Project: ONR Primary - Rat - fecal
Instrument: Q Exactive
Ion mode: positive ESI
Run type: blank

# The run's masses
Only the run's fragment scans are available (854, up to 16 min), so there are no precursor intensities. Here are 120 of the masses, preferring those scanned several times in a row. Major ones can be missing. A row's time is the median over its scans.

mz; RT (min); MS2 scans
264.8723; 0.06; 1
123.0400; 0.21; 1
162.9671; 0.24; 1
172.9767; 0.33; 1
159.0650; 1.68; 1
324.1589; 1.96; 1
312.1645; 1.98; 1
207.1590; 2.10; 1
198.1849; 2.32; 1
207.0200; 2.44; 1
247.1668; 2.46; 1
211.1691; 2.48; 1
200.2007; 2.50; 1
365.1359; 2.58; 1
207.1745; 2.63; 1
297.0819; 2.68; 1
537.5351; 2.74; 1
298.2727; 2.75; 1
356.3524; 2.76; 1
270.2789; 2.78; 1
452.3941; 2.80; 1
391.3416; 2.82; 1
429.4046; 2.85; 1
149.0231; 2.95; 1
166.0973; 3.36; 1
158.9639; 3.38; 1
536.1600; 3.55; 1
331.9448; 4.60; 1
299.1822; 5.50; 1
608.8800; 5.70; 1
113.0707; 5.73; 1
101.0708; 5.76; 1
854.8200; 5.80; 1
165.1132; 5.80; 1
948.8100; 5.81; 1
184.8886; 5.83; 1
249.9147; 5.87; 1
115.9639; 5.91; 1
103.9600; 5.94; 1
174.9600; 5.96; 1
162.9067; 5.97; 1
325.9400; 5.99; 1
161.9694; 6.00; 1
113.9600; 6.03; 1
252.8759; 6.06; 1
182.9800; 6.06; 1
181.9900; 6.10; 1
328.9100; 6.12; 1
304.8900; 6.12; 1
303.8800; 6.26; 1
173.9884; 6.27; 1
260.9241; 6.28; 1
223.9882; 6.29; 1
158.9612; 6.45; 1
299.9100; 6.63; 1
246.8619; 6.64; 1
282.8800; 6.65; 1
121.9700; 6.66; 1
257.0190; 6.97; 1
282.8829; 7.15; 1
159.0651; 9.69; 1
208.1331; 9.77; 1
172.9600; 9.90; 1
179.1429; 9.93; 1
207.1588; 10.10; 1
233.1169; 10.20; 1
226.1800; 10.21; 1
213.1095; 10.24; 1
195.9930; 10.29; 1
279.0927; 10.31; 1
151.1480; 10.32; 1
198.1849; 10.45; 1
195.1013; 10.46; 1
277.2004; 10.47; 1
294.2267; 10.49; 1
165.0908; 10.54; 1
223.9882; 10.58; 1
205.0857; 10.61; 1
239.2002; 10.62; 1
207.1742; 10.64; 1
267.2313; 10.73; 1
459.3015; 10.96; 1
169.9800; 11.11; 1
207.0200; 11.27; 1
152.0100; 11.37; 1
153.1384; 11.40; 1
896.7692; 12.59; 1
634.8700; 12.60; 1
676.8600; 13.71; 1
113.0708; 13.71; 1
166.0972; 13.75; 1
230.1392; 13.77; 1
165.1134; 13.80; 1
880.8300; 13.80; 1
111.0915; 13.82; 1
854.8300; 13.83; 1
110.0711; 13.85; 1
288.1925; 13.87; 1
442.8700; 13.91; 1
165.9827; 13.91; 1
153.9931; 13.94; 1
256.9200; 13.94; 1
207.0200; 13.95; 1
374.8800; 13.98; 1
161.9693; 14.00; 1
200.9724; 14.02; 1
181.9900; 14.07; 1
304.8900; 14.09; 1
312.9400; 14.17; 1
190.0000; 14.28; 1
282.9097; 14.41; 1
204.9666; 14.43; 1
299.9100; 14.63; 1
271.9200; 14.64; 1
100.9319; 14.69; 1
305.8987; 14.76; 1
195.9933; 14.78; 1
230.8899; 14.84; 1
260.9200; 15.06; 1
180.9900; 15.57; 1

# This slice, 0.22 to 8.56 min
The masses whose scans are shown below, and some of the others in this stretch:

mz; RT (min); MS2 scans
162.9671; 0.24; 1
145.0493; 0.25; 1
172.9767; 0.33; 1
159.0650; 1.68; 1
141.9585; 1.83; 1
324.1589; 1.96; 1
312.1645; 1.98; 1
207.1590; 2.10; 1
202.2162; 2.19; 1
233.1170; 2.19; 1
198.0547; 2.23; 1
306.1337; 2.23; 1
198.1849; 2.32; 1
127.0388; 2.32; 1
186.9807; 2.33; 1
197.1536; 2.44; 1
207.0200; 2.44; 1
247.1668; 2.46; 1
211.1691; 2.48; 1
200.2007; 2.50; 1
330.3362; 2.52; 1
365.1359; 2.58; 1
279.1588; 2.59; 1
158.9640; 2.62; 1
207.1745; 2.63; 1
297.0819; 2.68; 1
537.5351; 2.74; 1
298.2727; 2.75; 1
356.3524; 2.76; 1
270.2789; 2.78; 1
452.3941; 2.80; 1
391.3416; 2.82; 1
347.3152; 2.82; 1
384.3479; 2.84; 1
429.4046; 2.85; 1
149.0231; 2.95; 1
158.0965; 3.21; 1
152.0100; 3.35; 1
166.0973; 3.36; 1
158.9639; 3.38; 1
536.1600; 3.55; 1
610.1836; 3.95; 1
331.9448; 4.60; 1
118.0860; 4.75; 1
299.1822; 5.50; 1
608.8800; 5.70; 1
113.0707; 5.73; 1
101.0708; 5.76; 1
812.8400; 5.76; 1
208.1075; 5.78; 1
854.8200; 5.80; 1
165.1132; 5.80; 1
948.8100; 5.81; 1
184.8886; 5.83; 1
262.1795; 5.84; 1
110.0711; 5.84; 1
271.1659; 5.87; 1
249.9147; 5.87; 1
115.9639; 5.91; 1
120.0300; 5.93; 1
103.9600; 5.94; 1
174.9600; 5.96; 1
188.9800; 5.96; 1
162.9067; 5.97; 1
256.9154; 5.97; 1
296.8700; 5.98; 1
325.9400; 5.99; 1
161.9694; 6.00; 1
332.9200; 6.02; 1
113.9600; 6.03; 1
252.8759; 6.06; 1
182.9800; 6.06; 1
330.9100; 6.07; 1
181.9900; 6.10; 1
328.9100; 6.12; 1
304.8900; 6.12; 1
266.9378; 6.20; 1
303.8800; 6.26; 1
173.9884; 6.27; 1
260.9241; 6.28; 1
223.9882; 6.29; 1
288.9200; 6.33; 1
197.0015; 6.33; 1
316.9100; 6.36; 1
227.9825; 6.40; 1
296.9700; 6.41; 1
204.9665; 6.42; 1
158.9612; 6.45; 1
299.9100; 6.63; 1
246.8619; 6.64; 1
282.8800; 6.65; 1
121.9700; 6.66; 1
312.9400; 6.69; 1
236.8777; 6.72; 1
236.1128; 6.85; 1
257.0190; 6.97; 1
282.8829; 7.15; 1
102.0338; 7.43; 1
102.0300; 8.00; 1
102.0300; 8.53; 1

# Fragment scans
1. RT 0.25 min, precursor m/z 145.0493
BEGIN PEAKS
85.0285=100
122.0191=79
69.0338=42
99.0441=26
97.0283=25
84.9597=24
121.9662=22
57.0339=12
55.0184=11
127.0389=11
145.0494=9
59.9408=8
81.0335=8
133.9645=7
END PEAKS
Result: Composition C6H9O4+; not identified further. Class: Oxepanes.
Peaks:
145.0494: C6H9O4+ precursor
127.0389: C6H7O3+ loss of H2O
99.0441: C5H7O2+ loss of CH2O2
97.0283: C5H5O2+ loss of CH4O2
85.0285: C4H5O2+ loss of C2H4O2
81.0335: C5H5O+ loss of CH2O2 + H2O
69.0338: C4H5O+ loss of C2H4O3
57.0339: C3H5O+ loss of C3H4O3
55.0184: C3H3O+ loss of C3H6O3

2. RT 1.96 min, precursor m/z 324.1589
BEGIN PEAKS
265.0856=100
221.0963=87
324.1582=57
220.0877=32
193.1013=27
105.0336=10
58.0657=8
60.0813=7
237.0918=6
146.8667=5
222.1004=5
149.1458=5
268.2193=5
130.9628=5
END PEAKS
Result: Composition C20H22NO3+; not identified further.
Peaks:
324.1582: C20H22NO3+ precursor
265.0856: C17H13O3+ loss of C3H9N
237.0918: C16H13O2+ loss of C4H9NO
221.0963: C16H13O+
220.0877: C16H12O+•
193.1013: C15H13+
105.0336: C7H5O+
60.0813: C3H10N+
58.0657: C3H8N+

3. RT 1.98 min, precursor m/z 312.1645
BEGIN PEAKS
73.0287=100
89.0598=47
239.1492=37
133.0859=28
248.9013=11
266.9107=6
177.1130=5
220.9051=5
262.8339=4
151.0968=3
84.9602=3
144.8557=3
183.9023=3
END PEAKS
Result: C12H26NO8+; most likely C12H22O8 as [M+NH4]+. No structure assigned.
Candidates for C12H22O8 [M+NH4]+, with the chance of each:
O=COCCOCCOCCOCCOCCOC=O (in silico): 14%
O=C(O)CCOCCOCCOCCOCCC(=O)O: 7%
other: 79%
Peaks:
239.1492: C10H23O6+ loss of C2H3NO2
177.1130: C8H17O4+
133.0859: C6H13O3+
89.0598: C4H9O2+
73.0287: C3H5O2+

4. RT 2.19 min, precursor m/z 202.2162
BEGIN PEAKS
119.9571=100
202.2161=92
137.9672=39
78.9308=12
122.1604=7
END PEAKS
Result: Ion formula probably C12H28NO+. Much of the strong signal is not assigned to this ion.

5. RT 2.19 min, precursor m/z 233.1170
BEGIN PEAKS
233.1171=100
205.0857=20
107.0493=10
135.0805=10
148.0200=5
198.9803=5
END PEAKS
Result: C14H17O3+; most likely C14H16O3 as [M+H]+. No structure assigned.
Candidates for C14H16O3 [M+H]+, with the chance of each:
C=CCc1cc(C(C)=O)c(O)c2c1OC(C)C2: 17%
6-ethoxy-7-methyl-2-propan-2-ylidene-1-benzofuran-3-one, CCOc1ccc2c(c1C)OC(=C(C)C)C2=O: 10%
C=CCc1c(O)c(C(C)=O)cc2c1OCCC2: 4%
other: 69%
Peaks:
233.1171: C14H17O3+ precursor
205.0857: C12H13O3+ loss of C2H4
135.0805: C9H11O+ loss of C5H6O2
107.0493: C7H7O+

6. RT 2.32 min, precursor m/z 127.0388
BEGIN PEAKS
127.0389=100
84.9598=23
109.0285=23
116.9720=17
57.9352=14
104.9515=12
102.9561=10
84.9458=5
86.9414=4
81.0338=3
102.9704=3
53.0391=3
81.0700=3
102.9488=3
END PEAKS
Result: Composition C6H7O3+; not identified further.

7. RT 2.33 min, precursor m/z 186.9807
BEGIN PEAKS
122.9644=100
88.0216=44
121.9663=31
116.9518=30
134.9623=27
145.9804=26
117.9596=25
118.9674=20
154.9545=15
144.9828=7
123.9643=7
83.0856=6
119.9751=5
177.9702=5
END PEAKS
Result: Reads as inorganic or metal-containing ion.

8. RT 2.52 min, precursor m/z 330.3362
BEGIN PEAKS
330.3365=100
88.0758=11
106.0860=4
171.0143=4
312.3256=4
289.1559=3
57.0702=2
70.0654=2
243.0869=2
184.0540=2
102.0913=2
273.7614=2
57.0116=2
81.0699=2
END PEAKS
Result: Composition C20H44NO2+; not identified further.
Peaks:
330.3365: C20H44NO2+ precursor
312.3256: C20H42NO+ loss of H2O
81.0699: C6H9+
57.0702: C4H9+

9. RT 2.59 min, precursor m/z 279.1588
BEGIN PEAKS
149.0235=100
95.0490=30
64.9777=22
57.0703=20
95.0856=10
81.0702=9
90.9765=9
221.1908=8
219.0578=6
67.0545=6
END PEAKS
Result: C16H23O4+; most likely C16H22O4 as [M+H]+. No structure assigned. Class: Benzene and substituted derivatives.
Peaks:
149.0235: C8H5O3+
95.0856: C7H11+
95.0490: C6H7O+
81.0702: C6H9+
67.0545: C5H7+
57.0703: C4H9+

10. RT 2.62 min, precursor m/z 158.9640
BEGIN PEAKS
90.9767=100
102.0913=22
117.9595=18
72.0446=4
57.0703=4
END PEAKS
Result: Reads as salt cluster ion.

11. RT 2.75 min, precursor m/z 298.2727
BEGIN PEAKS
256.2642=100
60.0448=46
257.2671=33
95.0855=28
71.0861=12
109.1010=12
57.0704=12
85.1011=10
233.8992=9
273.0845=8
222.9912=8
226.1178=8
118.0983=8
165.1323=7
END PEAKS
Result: Ion formula probably C18H36NO2+.
Candidates for C18H35NO2 [M+H]+, with the chance of each:
N-acetylhexadecanamide, CCCCCCCCCCCCCCCC(=O)NC(C)=O: 17%
other: 83%
Peaks:
256.2642: C16H34NO+ loss of C2H2O
109.1010: C8H13+
95.0855: C7H11+
85.1011: C6H13+
71.0861: C5H11+
60.0448: C2H6NO+
57.0704: C4H9+

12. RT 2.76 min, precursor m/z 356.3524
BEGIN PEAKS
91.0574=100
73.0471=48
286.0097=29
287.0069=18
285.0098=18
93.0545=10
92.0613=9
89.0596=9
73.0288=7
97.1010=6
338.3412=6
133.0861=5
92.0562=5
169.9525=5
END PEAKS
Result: Ion formula probably C22H46NO2+. Much of the strong signal is not assigned to this ion.

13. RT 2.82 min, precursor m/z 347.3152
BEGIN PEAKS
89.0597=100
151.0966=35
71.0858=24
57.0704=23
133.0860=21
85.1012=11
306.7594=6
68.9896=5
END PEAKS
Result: [M+H]+ of C20H42O4; a weak lead is 2-[2-(2-tetradecoxyethoxy)ethoxy]ethanol, CCCCCCCCCCCCCCOCCOCCOCCO or something close to it. Class: Organooxygen compounds.
Candidates for C20H42O4 [M+H]+, with the chance of each:
2-[2-(2-tetradecoxyethoxy)ethoxy]ethanol, CCCCCCCCCCCCCCOCCOCCOCCO: 41%
other: 59%
Peaks:
151.0966: C6H15O4+
85.1012: C6H13+
71.0858: C5H11+
57.0704: C4H9+

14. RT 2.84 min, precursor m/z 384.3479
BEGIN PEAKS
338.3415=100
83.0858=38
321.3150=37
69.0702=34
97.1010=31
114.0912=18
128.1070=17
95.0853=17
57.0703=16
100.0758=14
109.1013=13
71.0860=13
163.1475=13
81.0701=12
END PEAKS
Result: C23H46NO3+; most likely C23H45NO3 as [M+H]+. No structure assigned.
Peaks:
338.3415: C22H44NO+ loss of CH2O2
321.3150: C22H41O+ loss of CH5NO2
163.1475: C12H19+
128.1070: C7H14NO+
114.0912: C6H12NO+
109.1013: C8H13+
100.0758: C5H10NO+
97.1010: C7H13+
95.0853: C7H11+
83.0858: C6H11+
81.0701: C6H9+
71.0860: C5H11+
69.0702: C5H9+
57.0703: C4H9+

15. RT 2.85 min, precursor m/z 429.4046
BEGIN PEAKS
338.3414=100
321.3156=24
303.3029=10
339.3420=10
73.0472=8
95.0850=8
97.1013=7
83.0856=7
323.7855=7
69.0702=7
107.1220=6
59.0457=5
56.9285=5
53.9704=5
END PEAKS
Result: Composition C25H53N2O3+; not identified further.
Peaks:
338.3414: C22H44NO+ loss of C3H9NO2
321.3156: C22H41O+
97.1013: C7H13+
95.0850: C7H11+
83.0856: C6H11+
69.0702: C5H9+

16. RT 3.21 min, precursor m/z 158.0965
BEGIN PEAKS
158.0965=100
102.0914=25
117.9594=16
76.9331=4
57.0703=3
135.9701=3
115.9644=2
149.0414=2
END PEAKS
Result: No confident formula. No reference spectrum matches.

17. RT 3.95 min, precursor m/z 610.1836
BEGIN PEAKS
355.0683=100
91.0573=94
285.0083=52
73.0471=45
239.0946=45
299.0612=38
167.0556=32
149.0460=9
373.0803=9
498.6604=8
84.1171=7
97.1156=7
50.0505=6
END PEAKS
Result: Reads as siloxane background ion.

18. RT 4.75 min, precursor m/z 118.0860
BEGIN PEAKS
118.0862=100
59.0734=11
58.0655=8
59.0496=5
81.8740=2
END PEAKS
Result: Composition C5H12NO2+; not identified further.
Peaks:
118.0862: C5H12NO2+ precursor
59.0496: C3H7O+ loss of C2H5NO
58.0655: C3H8N+ loss of C2H4O2

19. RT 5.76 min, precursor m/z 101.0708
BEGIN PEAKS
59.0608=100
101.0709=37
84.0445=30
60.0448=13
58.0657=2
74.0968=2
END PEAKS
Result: C4H9N2O+; most likely C4H8N2O as [M+H]+. No structure assigned. Class: Carboxylic acids and derivatives.
Peaks:
101.0709: C4H9N2O+ precursor
84.0445: C4H6NO+ loss of NH3
60.0448: C2H6NO+ loss of C2H3N
59.0608: C2H7N2+ loss of C2H2O

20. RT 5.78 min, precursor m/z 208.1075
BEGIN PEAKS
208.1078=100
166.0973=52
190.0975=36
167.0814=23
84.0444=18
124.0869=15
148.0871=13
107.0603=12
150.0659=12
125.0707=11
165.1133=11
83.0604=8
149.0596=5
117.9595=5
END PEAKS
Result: Composition C10H14N3O2+; not identified further.
Peaks:
208.1078: C10H14N3O2+ precursor
190.0975: C10H12N3O+ loss of H2O
167.0814: C8H11N2O2+ loss of C2H3N
166.0973: C8H12N3O+ loss of C2H2O
150.0659: C7H8N3O+ loss of C3H6O
149.0596: C9H9O2+ loss of CH5N3
148.0871: C8H10N3+ loss of C2H4O2
125.0707: C6H9N2O+ loss of C4H5NO
124.0869: C6H10N3+ loss of C4H4O2
107.0603: C6H7N2+
84.0444: C4H6NO+
83.0604: C4H7N2+

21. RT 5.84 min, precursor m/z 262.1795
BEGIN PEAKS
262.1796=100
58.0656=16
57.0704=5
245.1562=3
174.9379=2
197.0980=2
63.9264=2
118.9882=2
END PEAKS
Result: Composition C16H24NO2+; not identified further. This scan alone may not settle the call.
Peaks:
262.1796: C16H24NO2+ precursor
58.0656: C3H8N+
57.0704: C4H9+

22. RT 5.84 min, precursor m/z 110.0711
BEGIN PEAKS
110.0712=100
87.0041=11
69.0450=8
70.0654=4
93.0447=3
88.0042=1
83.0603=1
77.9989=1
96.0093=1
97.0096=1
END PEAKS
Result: Composition C5H8N3+; not identified further.
Peaks:
110.0712: C5H8N3+ precursor
93.0447: C5H5N2+ loss of NH3
83.0603: C4H7N2+ loss of HCN
70.0654: C4H8N+ loss of CN2
69.0450: C3H5N2+ loss of C2H3N

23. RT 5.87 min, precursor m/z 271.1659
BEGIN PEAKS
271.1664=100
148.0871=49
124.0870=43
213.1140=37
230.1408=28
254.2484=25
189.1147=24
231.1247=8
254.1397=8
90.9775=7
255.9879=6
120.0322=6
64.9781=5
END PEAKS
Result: Composition C14H19N6+; not identified further. This ion alone may not settle the call.
Peaks:
271.1664: C14H19N6+ precursor
254.1397: C14H16N5+ loss of NH3
230.1408: C12H16N5+ loss of C2H3N
213.1140: C12H13N4+ loss of C2H6N2
148.0871: C8H10N3+
124.0870: C6H10N3+

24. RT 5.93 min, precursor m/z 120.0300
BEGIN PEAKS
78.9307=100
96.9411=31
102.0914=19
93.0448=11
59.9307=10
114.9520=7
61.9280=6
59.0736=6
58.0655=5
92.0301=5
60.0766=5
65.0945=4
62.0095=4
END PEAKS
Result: Reads as inorganic or metal-containing ion. This scan alone may not settle the call.

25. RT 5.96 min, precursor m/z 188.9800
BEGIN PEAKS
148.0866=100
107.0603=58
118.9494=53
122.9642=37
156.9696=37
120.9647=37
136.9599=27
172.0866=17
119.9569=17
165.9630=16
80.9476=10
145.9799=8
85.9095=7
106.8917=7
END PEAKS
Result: Reads as inorganic or metal-containing ion.

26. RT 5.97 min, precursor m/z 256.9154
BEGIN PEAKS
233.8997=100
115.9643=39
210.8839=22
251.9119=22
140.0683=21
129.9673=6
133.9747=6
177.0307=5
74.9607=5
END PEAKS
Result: Reads as inorganic or metal-containing ion.

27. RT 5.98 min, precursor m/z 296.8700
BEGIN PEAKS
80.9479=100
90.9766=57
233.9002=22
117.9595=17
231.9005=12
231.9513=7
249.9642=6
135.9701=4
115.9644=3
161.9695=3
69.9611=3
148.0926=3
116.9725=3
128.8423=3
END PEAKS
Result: Reads as inorganic or metal-containing ion.

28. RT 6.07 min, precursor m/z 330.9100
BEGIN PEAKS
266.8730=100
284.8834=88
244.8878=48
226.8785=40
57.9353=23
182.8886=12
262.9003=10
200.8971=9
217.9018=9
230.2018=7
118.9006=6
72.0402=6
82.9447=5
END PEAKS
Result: Reads as inorganic or metal-containing ion.

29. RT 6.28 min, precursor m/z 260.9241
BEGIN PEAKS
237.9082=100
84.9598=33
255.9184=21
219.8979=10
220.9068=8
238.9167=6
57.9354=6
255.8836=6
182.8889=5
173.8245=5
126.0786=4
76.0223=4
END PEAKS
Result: Reads as inorganic or metal-containing ion.

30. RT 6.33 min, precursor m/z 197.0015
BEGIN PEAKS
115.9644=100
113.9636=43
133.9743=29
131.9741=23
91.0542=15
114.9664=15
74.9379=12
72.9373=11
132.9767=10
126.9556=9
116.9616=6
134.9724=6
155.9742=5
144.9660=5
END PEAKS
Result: Reads as inorganic or metal-containing ion.

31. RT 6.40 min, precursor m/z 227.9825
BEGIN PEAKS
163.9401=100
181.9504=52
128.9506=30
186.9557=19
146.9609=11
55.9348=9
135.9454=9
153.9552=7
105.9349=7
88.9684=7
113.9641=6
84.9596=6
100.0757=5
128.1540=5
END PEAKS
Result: Reads as inorganic or metal-containing ion.

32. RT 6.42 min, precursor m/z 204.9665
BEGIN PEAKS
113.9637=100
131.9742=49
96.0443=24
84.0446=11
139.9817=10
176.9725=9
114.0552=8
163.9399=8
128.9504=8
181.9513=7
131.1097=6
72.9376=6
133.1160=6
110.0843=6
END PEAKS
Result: Reads as inorganic or metal-containing ion.

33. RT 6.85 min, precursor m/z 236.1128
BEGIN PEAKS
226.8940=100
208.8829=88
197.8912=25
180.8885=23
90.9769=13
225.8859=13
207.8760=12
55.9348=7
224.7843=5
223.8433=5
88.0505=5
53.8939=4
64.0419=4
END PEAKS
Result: Reads as inorganic or metal-containing ion.

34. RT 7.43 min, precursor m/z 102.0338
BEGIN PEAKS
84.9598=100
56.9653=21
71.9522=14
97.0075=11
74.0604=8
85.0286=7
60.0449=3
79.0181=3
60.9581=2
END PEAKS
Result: No confident formula. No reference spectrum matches.

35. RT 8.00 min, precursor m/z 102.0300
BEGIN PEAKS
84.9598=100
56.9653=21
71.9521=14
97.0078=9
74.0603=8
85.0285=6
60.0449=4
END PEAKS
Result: No confident formula. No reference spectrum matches.

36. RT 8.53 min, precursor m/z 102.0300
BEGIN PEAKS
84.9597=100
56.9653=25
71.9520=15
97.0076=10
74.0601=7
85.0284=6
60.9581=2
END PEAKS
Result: No confident formula. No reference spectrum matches.

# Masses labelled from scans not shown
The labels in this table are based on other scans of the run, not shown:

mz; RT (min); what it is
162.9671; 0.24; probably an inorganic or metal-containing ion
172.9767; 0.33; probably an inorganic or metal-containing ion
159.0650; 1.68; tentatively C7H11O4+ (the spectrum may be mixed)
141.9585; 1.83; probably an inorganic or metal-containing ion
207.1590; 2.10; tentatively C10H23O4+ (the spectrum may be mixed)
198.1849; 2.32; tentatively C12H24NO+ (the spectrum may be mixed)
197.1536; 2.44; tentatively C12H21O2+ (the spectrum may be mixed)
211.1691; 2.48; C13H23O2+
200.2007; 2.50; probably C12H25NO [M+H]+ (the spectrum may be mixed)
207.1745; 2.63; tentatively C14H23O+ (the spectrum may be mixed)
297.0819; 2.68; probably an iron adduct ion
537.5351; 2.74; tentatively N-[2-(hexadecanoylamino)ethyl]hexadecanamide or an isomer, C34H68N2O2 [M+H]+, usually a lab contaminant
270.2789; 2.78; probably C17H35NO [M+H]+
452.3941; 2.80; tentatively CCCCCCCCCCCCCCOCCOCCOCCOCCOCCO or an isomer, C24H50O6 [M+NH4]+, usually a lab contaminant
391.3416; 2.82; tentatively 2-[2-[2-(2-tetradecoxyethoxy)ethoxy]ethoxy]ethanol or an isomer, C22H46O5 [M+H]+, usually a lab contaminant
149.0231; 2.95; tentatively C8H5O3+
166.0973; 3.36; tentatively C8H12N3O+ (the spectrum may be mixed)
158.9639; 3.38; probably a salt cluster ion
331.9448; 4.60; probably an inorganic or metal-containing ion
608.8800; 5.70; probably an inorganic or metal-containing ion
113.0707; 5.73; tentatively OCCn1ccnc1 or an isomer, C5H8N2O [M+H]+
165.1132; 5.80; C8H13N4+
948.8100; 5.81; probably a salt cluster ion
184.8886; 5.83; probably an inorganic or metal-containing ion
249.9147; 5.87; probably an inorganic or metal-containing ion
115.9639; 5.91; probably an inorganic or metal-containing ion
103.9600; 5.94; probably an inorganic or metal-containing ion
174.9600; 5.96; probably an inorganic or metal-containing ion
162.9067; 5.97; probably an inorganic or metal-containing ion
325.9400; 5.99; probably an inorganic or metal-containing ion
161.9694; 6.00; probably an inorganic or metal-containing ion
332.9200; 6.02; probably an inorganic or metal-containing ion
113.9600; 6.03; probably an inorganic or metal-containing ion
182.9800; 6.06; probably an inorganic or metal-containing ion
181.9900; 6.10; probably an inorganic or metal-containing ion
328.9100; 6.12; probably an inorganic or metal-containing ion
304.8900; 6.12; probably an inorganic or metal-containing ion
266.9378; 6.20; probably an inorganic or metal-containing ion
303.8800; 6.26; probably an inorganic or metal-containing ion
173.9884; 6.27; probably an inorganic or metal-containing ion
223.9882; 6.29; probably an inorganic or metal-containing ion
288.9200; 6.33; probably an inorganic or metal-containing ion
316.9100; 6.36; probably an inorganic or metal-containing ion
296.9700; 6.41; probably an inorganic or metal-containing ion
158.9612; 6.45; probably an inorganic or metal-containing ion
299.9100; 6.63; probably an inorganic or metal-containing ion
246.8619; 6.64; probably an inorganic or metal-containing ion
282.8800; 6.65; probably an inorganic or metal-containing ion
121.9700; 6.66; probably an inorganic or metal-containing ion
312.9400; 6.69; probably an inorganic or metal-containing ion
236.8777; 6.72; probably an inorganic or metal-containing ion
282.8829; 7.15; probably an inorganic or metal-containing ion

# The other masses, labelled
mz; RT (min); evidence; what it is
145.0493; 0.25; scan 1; C6H9O4+
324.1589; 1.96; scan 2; C20H22NO3+
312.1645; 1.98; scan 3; probably C12H22O8 [M+NH4]+
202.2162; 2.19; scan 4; tentatively C12H28NO+ (the spectrum may be mixed)
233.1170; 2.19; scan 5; probably C14H16O3 [M+H]+
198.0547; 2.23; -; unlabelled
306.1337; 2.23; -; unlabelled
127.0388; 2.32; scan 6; probably C6H7O3+
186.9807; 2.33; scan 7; probably an inorganic or metal-containing ion
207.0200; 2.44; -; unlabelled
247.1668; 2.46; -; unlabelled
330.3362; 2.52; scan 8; C20H44NO2+
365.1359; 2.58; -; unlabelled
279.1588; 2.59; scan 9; probably C16H22O4 [M+H]+
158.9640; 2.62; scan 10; probably a salt cluster ion
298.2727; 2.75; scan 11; tentatively C18H36NO2+
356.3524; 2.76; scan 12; tentatively C22H46NO2+ (the spectrum may be mixed)
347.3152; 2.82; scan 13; tentatively 2-[2-(2-tetradecoxyethoxy)ethoxy]ethanol or an isomer, C20H42O4 [M+H]+, usually a lab contaminant
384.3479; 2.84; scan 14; probably C23H45NO3 [M+H]+
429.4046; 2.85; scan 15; C25H53N2O3+
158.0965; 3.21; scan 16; unlabelled
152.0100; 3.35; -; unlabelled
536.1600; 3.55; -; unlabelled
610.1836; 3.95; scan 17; probably a siloxane background ion
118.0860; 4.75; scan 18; C5H12NO2+
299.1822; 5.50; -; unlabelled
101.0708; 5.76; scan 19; probably C4H8N2O [M+H]+
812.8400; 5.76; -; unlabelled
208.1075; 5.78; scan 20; C10H14N3O2+
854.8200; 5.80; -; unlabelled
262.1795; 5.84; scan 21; probably C16H24NO2+
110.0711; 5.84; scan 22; C5H8N3+
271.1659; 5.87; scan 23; probably C14H19N6+
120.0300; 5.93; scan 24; probably an inorganic or metal-containing ion
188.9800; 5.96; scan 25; probably an inorganic or metal-containing ion
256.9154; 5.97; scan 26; probably an inorganic or metal-containing ion
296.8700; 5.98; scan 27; probably an inorganic or metal-containing ion
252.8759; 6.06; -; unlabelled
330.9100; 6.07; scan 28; probably an inorganic or metal-containing ion
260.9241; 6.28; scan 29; probably an inorganic or metal-containing ion
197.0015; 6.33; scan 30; probably an inorganic or metal-containing ion
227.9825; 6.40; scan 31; probably an inorganic or metal-containing ion
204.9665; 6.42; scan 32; probably an inorganic or metal-containing ion
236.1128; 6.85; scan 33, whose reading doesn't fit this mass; unlabelled
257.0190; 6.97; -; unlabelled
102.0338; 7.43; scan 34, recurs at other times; unlabelled (perhaps background, or a peak's tail)
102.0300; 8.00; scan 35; unlabelled
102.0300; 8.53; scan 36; unlabelled